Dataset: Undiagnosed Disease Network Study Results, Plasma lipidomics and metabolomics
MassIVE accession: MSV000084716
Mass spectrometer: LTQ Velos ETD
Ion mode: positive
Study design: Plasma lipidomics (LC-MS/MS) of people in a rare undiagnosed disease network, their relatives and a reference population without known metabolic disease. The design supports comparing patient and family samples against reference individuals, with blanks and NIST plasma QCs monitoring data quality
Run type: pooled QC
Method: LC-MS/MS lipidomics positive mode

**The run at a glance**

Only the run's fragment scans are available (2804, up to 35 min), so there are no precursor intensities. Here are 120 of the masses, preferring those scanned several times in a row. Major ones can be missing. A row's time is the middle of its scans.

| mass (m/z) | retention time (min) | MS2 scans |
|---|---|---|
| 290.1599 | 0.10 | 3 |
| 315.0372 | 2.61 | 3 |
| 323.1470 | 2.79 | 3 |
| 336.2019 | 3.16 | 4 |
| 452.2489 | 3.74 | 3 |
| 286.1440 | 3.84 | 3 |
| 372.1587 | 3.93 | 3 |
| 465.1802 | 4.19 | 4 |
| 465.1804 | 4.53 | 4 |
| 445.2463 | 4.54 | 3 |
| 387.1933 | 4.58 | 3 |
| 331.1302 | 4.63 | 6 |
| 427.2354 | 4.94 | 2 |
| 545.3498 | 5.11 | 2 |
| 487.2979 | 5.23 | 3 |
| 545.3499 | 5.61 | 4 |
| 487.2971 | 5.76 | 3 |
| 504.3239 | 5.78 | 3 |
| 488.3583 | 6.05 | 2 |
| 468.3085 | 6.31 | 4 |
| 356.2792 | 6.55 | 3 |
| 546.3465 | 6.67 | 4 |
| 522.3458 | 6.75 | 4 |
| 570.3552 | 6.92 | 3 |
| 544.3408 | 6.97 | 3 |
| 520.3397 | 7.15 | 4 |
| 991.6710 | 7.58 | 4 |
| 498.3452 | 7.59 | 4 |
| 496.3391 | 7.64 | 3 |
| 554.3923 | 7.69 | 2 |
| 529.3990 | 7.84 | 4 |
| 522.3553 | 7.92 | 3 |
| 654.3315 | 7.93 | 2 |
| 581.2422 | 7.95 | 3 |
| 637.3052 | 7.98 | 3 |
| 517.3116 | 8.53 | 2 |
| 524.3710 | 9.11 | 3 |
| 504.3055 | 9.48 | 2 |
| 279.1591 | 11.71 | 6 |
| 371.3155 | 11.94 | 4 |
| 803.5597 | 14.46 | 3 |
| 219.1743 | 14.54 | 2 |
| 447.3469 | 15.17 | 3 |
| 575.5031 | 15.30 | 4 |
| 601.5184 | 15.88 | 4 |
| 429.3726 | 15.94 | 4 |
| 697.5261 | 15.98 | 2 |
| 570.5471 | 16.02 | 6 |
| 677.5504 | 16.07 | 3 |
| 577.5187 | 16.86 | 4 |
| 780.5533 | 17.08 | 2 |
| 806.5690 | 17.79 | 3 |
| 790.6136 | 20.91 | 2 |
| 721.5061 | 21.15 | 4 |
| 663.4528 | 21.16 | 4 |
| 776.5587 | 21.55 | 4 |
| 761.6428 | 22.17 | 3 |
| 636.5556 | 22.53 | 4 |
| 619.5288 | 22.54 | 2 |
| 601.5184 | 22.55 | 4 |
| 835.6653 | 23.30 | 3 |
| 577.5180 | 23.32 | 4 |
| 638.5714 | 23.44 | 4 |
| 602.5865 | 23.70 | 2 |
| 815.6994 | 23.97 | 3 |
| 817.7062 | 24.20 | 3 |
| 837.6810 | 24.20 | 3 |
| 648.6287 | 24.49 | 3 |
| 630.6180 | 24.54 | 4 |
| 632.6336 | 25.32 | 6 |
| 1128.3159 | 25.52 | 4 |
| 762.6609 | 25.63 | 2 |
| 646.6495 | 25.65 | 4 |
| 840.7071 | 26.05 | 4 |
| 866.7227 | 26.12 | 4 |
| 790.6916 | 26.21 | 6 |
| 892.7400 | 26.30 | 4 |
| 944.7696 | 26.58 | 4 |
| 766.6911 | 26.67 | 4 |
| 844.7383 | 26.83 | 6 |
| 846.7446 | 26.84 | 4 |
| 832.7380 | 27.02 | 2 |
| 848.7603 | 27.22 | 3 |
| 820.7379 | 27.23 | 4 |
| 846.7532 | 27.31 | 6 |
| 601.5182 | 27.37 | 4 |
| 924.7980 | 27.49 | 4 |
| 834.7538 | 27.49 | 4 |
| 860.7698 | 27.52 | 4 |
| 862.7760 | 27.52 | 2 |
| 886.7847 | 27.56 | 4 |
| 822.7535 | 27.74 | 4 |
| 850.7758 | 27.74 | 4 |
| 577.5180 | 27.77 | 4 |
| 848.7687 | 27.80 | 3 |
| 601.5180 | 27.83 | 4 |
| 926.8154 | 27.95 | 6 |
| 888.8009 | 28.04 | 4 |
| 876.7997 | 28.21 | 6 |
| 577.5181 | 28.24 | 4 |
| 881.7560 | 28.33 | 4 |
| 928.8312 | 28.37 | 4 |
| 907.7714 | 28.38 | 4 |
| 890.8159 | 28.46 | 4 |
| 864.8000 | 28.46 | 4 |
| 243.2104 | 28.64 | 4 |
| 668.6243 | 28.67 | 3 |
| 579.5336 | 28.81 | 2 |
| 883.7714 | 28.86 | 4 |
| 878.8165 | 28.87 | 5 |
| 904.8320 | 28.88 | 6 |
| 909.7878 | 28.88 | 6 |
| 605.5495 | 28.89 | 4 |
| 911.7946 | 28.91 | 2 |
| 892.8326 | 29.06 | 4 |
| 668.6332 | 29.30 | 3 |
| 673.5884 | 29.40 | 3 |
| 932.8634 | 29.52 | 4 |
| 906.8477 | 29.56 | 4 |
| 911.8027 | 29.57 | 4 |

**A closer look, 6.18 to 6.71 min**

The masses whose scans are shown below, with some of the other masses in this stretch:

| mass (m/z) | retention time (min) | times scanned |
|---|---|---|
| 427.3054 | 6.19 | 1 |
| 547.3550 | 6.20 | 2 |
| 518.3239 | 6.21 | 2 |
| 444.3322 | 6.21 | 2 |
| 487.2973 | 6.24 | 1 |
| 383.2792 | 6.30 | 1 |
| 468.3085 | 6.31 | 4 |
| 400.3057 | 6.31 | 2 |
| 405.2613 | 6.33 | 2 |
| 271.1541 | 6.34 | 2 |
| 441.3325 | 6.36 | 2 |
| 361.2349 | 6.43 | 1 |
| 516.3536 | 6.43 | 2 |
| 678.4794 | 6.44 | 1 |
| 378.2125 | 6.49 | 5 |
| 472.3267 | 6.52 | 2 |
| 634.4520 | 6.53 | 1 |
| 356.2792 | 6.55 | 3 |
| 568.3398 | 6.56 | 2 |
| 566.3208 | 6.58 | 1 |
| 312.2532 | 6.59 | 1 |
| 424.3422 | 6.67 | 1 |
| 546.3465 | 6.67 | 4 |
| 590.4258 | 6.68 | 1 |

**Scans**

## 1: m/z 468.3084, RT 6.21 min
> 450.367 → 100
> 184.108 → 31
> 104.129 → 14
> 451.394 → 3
Composition C22H47NO7P+; not identified further. A better scan would help confirm this. Much of the strong signal is not assigned to this ion.

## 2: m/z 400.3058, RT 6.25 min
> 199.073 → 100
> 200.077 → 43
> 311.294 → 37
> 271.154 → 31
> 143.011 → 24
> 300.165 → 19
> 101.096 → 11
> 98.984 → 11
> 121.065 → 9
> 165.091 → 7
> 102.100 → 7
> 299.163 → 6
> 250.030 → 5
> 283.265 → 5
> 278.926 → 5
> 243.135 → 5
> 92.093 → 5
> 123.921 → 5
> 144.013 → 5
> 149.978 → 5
Ion formula probably C22H42NO5+. A better scan would help confirm this.

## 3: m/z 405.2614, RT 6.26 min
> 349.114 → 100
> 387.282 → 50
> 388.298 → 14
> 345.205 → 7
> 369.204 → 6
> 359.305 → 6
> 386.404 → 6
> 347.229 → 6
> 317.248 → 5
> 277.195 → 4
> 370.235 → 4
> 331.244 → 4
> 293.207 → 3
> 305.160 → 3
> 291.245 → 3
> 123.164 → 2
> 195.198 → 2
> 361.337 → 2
Ion formula probably C22H38NaO5+. This ion alone may not settle the call.

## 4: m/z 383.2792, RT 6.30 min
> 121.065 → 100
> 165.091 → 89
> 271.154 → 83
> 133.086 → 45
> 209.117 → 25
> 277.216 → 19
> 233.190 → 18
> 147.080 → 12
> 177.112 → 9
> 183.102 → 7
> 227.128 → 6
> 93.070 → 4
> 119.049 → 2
Composition C22H39O5+; not identified further. (p = 1.00). Class: Benzene and substituted derivatives.
Assigned peaks:
  121.065: C8H9O+
  147.080: C10H11O+
  165.091: C10H13O2+
  183.102: C10H15O3+
  209.117: C12H17O3+ loss of C10H22O2
  227.128: C12H19O4+ loss of C10H20O
  233.190: C16H25O+ loss of C6H14O4
  271.154: C14H23O5+ loss of C8H16
  277.216: C18H29O2+ loss of C4H10O3

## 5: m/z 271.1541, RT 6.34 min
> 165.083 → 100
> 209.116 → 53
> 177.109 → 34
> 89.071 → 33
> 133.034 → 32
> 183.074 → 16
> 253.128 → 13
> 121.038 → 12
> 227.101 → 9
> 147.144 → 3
Composition C14H23O5+; not identified further. A better scan would help confirm this. Much of the strong signal is not assigned to this ion.

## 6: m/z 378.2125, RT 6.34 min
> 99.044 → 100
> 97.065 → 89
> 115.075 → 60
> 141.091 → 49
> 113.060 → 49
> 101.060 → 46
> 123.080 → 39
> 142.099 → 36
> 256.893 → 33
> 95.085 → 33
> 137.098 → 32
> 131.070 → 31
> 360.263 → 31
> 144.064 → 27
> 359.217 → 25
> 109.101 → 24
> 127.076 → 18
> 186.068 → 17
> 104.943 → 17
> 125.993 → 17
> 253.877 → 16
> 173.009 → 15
Ion formula probably C17H32NO8+. The call may need more than this one scan. (p = 0.56).
Assigned peaks:
  95.085: C7H11+
  97.065: C6H9O+
  99.044: C5H7O2+
  101.060: C5H9O2+
  109.101: C8H13+
  113.060: C6H9O2+
  115.075: C6H11O2+
  123.080: C8H11O+
  127.076: C7H11O2+
  131.070: C6H11O3+
  141.091: C8H13O2+
  173.009: C6H5O6+
  186.068: C12H10O2+•

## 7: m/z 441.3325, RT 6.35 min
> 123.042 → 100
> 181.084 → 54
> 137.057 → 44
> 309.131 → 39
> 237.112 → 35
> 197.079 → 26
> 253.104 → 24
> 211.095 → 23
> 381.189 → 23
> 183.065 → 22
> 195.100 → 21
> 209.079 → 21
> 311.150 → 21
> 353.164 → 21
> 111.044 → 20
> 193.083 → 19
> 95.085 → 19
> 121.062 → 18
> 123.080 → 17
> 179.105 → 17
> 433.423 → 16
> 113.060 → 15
Small ions: 123.080 C8H11O+, 113.060 C6H9O2+, 111.044 C6H7O2+, 95.085 C7H11+. No formula scored well. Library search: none.

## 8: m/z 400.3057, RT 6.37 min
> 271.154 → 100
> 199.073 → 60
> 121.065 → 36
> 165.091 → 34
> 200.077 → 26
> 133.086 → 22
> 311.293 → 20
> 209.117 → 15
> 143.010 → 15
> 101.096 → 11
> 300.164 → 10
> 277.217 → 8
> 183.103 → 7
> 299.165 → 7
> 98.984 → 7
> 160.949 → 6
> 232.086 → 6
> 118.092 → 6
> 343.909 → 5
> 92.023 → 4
Likely Triton X-45(n=4), CC(C)(C)CC(C)(C)c1ccc(OCCOCCOCCOCCO)cc1 (C22H38O5, [M+NH4]+). (p = 0.71). Class: Benzene and substituted derivatives.
Assigned peaks:
  101.096: C6H13O+
  121.065: C8H9O+
  165.091: C10H13O2+
  209.117: C12H17O3+
  271.154: C14H23O5+ (*c1ccc(OCCOCCOCCOCCO)cc1)
  311.293: C20H39O2+ loss of C2H3NO3
Structure candidates for C22H38O5 [M+NH4]+, most likely first:
  Triton X-45(n=4), CC(C)(C)CC(C)(C)c1ccc(OCCOCCOCCOCCO)cc1, p=71%
  not listed, p=29%

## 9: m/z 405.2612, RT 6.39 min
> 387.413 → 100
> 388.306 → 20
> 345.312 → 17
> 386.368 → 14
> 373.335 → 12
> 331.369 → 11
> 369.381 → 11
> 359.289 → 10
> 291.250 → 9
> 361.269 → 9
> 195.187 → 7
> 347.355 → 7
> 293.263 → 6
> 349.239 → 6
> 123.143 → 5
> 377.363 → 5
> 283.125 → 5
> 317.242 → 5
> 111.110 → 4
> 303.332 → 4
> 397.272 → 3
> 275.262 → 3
Appears at about the same time as scan 8, and together they fit one molecule, C22H38O5, as [M+NH4]+ there and [M+Na]+ here. So this ion is probably C22H38NaO5+.

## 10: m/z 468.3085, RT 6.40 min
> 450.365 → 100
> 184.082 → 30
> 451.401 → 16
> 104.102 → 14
Composition C22H47NO7P+; not identified further. A better scan would help confirm this. Much of the strong signal is not assigned to this ion.

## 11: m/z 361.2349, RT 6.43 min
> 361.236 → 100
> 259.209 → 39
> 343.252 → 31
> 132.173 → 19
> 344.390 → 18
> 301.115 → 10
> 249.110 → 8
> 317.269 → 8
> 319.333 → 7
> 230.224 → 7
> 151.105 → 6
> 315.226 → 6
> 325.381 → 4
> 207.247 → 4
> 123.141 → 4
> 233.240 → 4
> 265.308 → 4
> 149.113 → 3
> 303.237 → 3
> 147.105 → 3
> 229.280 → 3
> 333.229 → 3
Composition C20H34NaO4+; not identified further. This ion alone may not settle the call. Much of the strong signal is not assigned to this ion.

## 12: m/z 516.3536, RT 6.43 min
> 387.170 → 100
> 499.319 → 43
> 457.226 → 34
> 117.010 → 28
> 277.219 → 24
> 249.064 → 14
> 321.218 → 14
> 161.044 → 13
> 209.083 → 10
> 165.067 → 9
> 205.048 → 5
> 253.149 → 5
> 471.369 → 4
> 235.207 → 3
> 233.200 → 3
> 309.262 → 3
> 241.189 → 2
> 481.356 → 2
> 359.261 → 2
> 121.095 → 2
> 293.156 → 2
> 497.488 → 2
Composition C27H50NO8+; not identified further. A better scan would help confirm this. Much of the strong signal is not assigned to this ion.

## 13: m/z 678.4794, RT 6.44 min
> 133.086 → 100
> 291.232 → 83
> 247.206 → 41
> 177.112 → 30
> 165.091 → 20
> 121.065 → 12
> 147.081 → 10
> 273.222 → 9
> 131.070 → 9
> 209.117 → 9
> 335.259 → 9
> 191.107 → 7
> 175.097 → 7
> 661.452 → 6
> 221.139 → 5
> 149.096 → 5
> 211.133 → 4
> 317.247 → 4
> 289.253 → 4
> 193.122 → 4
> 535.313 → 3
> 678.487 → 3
[M+NH4]+ of C35H64O11; a weak lead is CCCCCCCCCc1ccc(OCCOCCOCCOCCOCCOCCOCCOCCOCCOCCO)cc1 or something close to it. (p = 0.53). Class: Phenol ethers.
Assigned peaks:
  121.065: C8H9O+
  131.070: C6H11O3+
  133.086: C6H13O3+
  147.081: C10H11O+
  149.096: C10H13O+
  165.091: C10H13O2+
  175.097: C8H15O4+
  177.112: C8H17O4+
  191.107: C12H15O2+
  209.117: C12H17O3+
  211.133: C12H19O3+
  221.139: C10H21O5+
  247.206: C17H27O+
  273.222: C19H29O+
  291.232: C19H31O2+
  317.247: C21H33O2+
  335.259: C21H35O3+
  661.452: C35H65O11+ loss of NH3
  678.487: precursor
Structure candidates for C35H64O11 [M+NH4]+, most likely first:
  CCCCCCCCCc1ccc(OCCOCCOCCOCCOCCOCCOCCOCCOCCOCCO)cc1, p=34%
  CC(C)CC(C)CC(C)c1ccc(OCCOCCOCCOCCOCCOCCOCCOCCOCCOCCO)cc1, p=6%
  CCC(C)CCC(CC)c1ccc(OCCOCCOCCOCCOCCOCCOCCOCCOCCOCCO)cc1, p=6%
  CCCCCCC(C)(C)c1ccc(OCCOCCOCCOCCOCCOCCOCCOCCOCCOCCO)cc1, p=4%
  CC(C)CCCCCCc1ccc(OCCOCCOCCOCCOCCOCCOCCOCCOCCOCCO)cc1, p=3%
  not listed, p=47%

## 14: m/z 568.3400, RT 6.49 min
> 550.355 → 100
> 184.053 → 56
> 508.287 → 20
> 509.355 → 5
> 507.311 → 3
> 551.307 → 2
Ion formula probably C30H51NO7P+. A better scan would help confirm this. Much of the strong signal is not assigned to this ion.

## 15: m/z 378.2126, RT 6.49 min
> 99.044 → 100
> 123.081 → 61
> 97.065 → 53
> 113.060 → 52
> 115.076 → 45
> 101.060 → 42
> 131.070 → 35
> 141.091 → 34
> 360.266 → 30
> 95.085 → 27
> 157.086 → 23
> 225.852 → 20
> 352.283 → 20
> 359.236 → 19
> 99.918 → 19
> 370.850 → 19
Ion formula probably C17H32NO8+. The call may need more than this one scan. (p = 0.63).
Assigned peaks:
  95.085: C7H11+
  97.065: C6H9O+
  99.044: C5H7O2+
  101.060: C5H9O2+
  113.060: C6H9O2+
  115.076: C6H11O2+
  123.081: C8H11O+
  131.070: C6H11O3+
  141.091: C8H13O2+
  157.086: C8H13O3+

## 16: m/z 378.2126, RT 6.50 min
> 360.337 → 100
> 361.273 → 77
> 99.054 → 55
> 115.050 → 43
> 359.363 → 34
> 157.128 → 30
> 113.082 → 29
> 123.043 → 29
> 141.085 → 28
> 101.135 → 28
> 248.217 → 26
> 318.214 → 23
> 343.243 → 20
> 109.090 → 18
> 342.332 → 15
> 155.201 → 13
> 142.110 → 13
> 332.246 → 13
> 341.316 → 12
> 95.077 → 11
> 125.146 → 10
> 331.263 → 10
Small ions: 115.050 C4H7N2O2+, 113.082 C4H9N4+. No formula scored well. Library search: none.

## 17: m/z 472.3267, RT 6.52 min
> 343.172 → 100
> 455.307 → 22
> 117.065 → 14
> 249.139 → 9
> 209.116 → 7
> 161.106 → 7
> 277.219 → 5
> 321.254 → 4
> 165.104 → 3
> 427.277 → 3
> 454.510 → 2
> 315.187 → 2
Composition C25H46NO7+; not identified further. A better scan would help confirm this.

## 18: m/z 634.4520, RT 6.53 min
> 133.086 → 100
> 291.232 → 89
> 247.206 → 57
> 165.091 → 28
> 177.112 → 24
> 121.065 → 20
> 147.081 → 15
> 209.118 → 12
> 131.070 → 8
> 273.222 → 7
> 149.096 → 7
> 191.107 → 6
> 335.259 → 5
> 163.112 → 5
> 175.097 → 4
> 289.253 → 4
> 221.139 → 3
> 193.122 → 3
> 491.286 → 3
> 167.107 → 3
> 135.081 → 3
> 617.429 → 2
[M+NH4]+ of C33H60O10; best candidate, uncertain: Nonoxynol-9, CCCCCCCCCc1ccc(OCCOCCOCCOCCOCCOCCOCCOCCOCCO)cc1. (p = 0.52). Class: Phenol ethers.
Assigned peaks:
  121.065: C8H9O+
  131.070: C6H11O3+
  133.086: C6H13O3+
  147.081: C10H11O+
  149.096: C10H13O+
  163.112: C11H15O+
  165.091: C10H13O2+
  175.097: C8H15O4+
  177.112: C8H17O4+
  191.107: C12H15O2+
  209.118: C12H17O3+
  247.206: C17H27O+
  273.222: C19H29O+
  291.232: C19H31O2+
  335.259: C21H35O3+
Structure candidates for C33H60O10 [M+NH4]+, most likely first:
  Nonoxynol-9, CCCCCCCCCc1ccc(OCCOCCOCCOCCOCCOCCOCCOCCOCCO)cc1, p=52%
  CCC(C)CCC(CC)c1ccc(OCCOCCOCCOCCOCCOCCOCCOCCOCCO)cc1, p=7%
  CCC(C)CC(C)(CC)c1ccc(OCCOCCOCCOCCOCCOCCOCCOCCOCCO)cc1, p=6%
  CCCCCCC(C)(C)c1ccc(OCCOCCOCCOCCOCCOCCOCCOCCOCCO)cc1, p=5%
  not listed, p=30%

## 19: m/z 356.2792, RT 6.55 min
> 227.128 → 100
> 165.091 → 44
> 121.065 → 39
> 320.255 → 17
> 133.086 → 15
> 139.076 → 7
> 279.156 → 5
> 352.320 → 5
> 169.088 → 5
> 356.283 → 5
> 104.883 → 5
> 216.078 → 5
[M+NH4]+ of C20H34O4; best candidate, uncertain: CC(C)(C)CC(C)(C)c1ccc(OCCOCCOCCO)cc1. (p = 0.63). Class: Benzene and substituted derivatives.
Assigned peaks:
  121.065: C8H9O+
  139.076: C8H11O2+
  165.091: C10H13O2+
  227.128: C12H19O4+ loss of C8H19N
  356.283: precursor
Structure candidates for C20H34O4 [M+NH4]+, most likely first:
  CC(C)(C)CC(C)(C)c1ccc(OCCOCCOCCO)cc1, p=63%
  CCCCCC(C)(C)c1ccc(OCCOCCOCCO)cc1, p=6%
  not listed, p=31%

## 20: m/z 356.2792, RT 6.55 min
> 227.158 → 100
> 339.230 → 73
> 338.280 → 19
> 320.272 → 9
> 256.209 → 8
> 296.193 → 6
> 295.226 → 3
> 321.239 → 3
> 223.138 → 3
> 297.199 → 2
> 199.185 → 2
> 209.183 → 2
Composition C20H38NO4+; not identified further. A better scan would help confirm this. Much of the strong signal is not assigned to this ion.

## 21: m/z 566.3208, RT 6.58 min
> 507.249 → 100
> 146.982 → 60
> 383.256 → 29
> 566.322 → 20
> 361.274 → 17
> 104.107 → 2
Likely the lipid LPC 20:4 (C28H50NO7P, [M+Na]+). (p = 0.89).
Assigned peaks:
  146.982: C2H5NaO4P+
  361.274: C23H37O3+
  507.249: C25H41NaO7P+ loss of C3H9N
  566.322: precursor

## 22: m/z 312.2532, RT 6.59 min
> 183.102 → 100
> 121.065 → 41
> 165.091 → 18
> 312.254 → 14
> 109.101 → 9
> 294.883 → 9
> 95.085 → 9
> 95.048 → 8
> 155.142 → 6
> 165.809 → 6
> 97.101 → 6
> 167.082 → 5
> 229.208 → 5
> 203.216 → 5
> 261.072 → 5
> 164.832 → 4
Likely NP-40, CC(C)(C)CC(C)(C)c1ccc(OCCOCCO)cc1 (C18H30O3, [M+NH4]+). (p = 0.74).
Assigned peaks:
  95.048: C6H7O+
  95.085: C7H11+
  97.101: C7H13+
  109.101: C8H13+
  121.065: C8H9O+
  155.142: C10H19O+ loss of C8H15NO2
  165.091: C10H13O2+
  183.102: C10H15O3+ (*c1ccc(OCCOCCO)cc1)
  312.254: precursor
Structure candidates for C18H30O3 [M+NH4]+, most likely first:
  NP-40, CC(C)(C)CC(C)(C)c1ccc(OCCOCCO)cc1, p=74%
  not listed, p=26%

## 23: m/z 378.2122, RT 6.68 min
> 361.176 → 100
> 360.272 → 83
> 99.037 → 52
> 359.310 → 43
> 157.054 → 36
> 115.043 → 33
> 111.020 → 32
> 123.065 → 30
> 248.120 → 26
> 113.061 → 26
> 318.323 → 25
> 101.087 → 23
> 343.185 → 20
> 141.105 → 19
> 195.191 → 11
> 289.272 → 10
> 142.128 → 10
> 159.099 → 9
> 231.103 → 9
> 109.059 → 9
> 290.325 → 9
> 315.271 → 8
Small ions: 123.065 C4H11O4+. No formula scored well. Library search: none.

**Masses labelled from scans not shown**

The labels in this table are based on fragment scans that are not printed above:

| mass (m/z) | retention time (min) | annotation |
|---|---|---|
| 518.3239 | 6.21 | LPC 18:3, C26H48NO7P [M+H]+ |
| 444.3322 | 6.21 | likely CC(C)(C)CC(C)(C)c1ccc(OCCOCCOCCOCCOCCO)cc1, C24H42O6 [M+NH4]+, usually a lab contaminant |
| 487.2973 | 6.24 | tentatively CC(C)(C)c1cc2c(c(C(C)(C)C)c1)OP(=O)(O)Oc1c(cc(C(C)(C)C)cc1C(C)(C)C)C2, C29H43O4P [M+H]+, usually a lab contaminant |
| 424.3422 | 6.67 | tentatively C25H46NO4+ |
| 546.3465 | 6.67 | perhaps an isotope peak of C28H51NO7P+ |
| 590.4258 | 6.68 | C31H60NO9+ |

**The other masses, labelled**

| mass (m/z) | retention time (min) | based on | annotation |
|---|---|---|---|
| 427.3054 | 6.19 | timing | probably [M+H]+ of the molecule that gives 444.3322 (likely CC(C)(C)CC(C)(C)c1ccc(OCCOCCOCCOCCOCCO)cc1), usually a lab contaminant |
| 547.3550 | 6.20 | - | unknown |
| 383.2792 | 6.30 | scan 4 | C22H39O5+ |
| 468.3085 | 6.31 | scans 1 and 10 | probably C22H47NO7P+ (the spectrum may be mixed) |
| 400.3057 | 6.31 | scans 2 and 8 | likely Triton X-45(n=4), C22H38O5 [M+NH4]+, usually a lab contaminant |
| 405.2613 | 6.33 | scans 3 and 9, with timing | probably [M+Na]+ of the molecule that gives 400.3057 (likely Triton X-45(n=4)), usually a lab contaminant |
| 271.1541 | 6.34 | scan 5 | probably C14H23O5+ (the spectrum may be mixed) |
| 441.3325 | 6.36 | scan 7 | unknown |
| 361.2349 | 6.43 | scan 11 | probably C20H34NaO4+ (the spectrum may be mixed) |
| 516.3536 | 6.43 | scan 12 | probably C27H50NO8+ (the spectrum may be mixed) |
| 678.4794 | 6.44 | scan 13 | tentatively CCCCCCCCCc1ccc(OCCOCCOCCOCCOCCOCCOCCOCCOCCOCCO)cc1 or an isomer, C35H64O11 [M+NH4]+, usually a lab contaminant |
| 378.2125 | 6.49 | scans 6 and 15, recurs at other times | tentatively C17H32NO8+ (perhaps background, or a peak's tail) |
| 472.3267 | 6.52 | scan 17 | probably C25H46NO7+ |
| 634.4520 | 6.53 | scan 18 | tentatively Nonoxynol-9, C33H60O10 [M+NH4]+, usually a lab contaminant |
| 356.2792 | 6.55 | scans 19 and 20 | tentatively CC(C)(C)CC(C)(C)c1ccc(OCCOCCOCCO)cc1, C20H34O4 [M+NH4]+, usually a lab contaminant |
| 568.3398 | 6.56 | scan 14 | tentatively C30H51NO7P+ (the spectrum may be mixed) |
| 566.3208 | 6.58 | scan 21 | likely LPC 20:4, C28H50NO7P [M+Na]+ |
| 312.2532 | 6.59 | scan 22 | likely NP-40, C18H30O3 [M+NH4]+, usually a lab contaminant |

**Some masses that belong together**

- At 6.21 min, 2 masses probably come from one molecule, likely CC(C)(C)CC(C)(C)c1ccc(OCCOCCOCCOCCOCCO)cc1 (C24H42O6), usually a lab contaminant: 444.3322 [M+NH4]+ and 427.3054 [M+H]+.
- At 6.31 min, 2 masses probably come from one molecule, likely Triton X-45(n=4) (C22H38O5), usually a lab contaminant: 400.3057 [M+NH4]+ and 405.2613 [M+Na]+.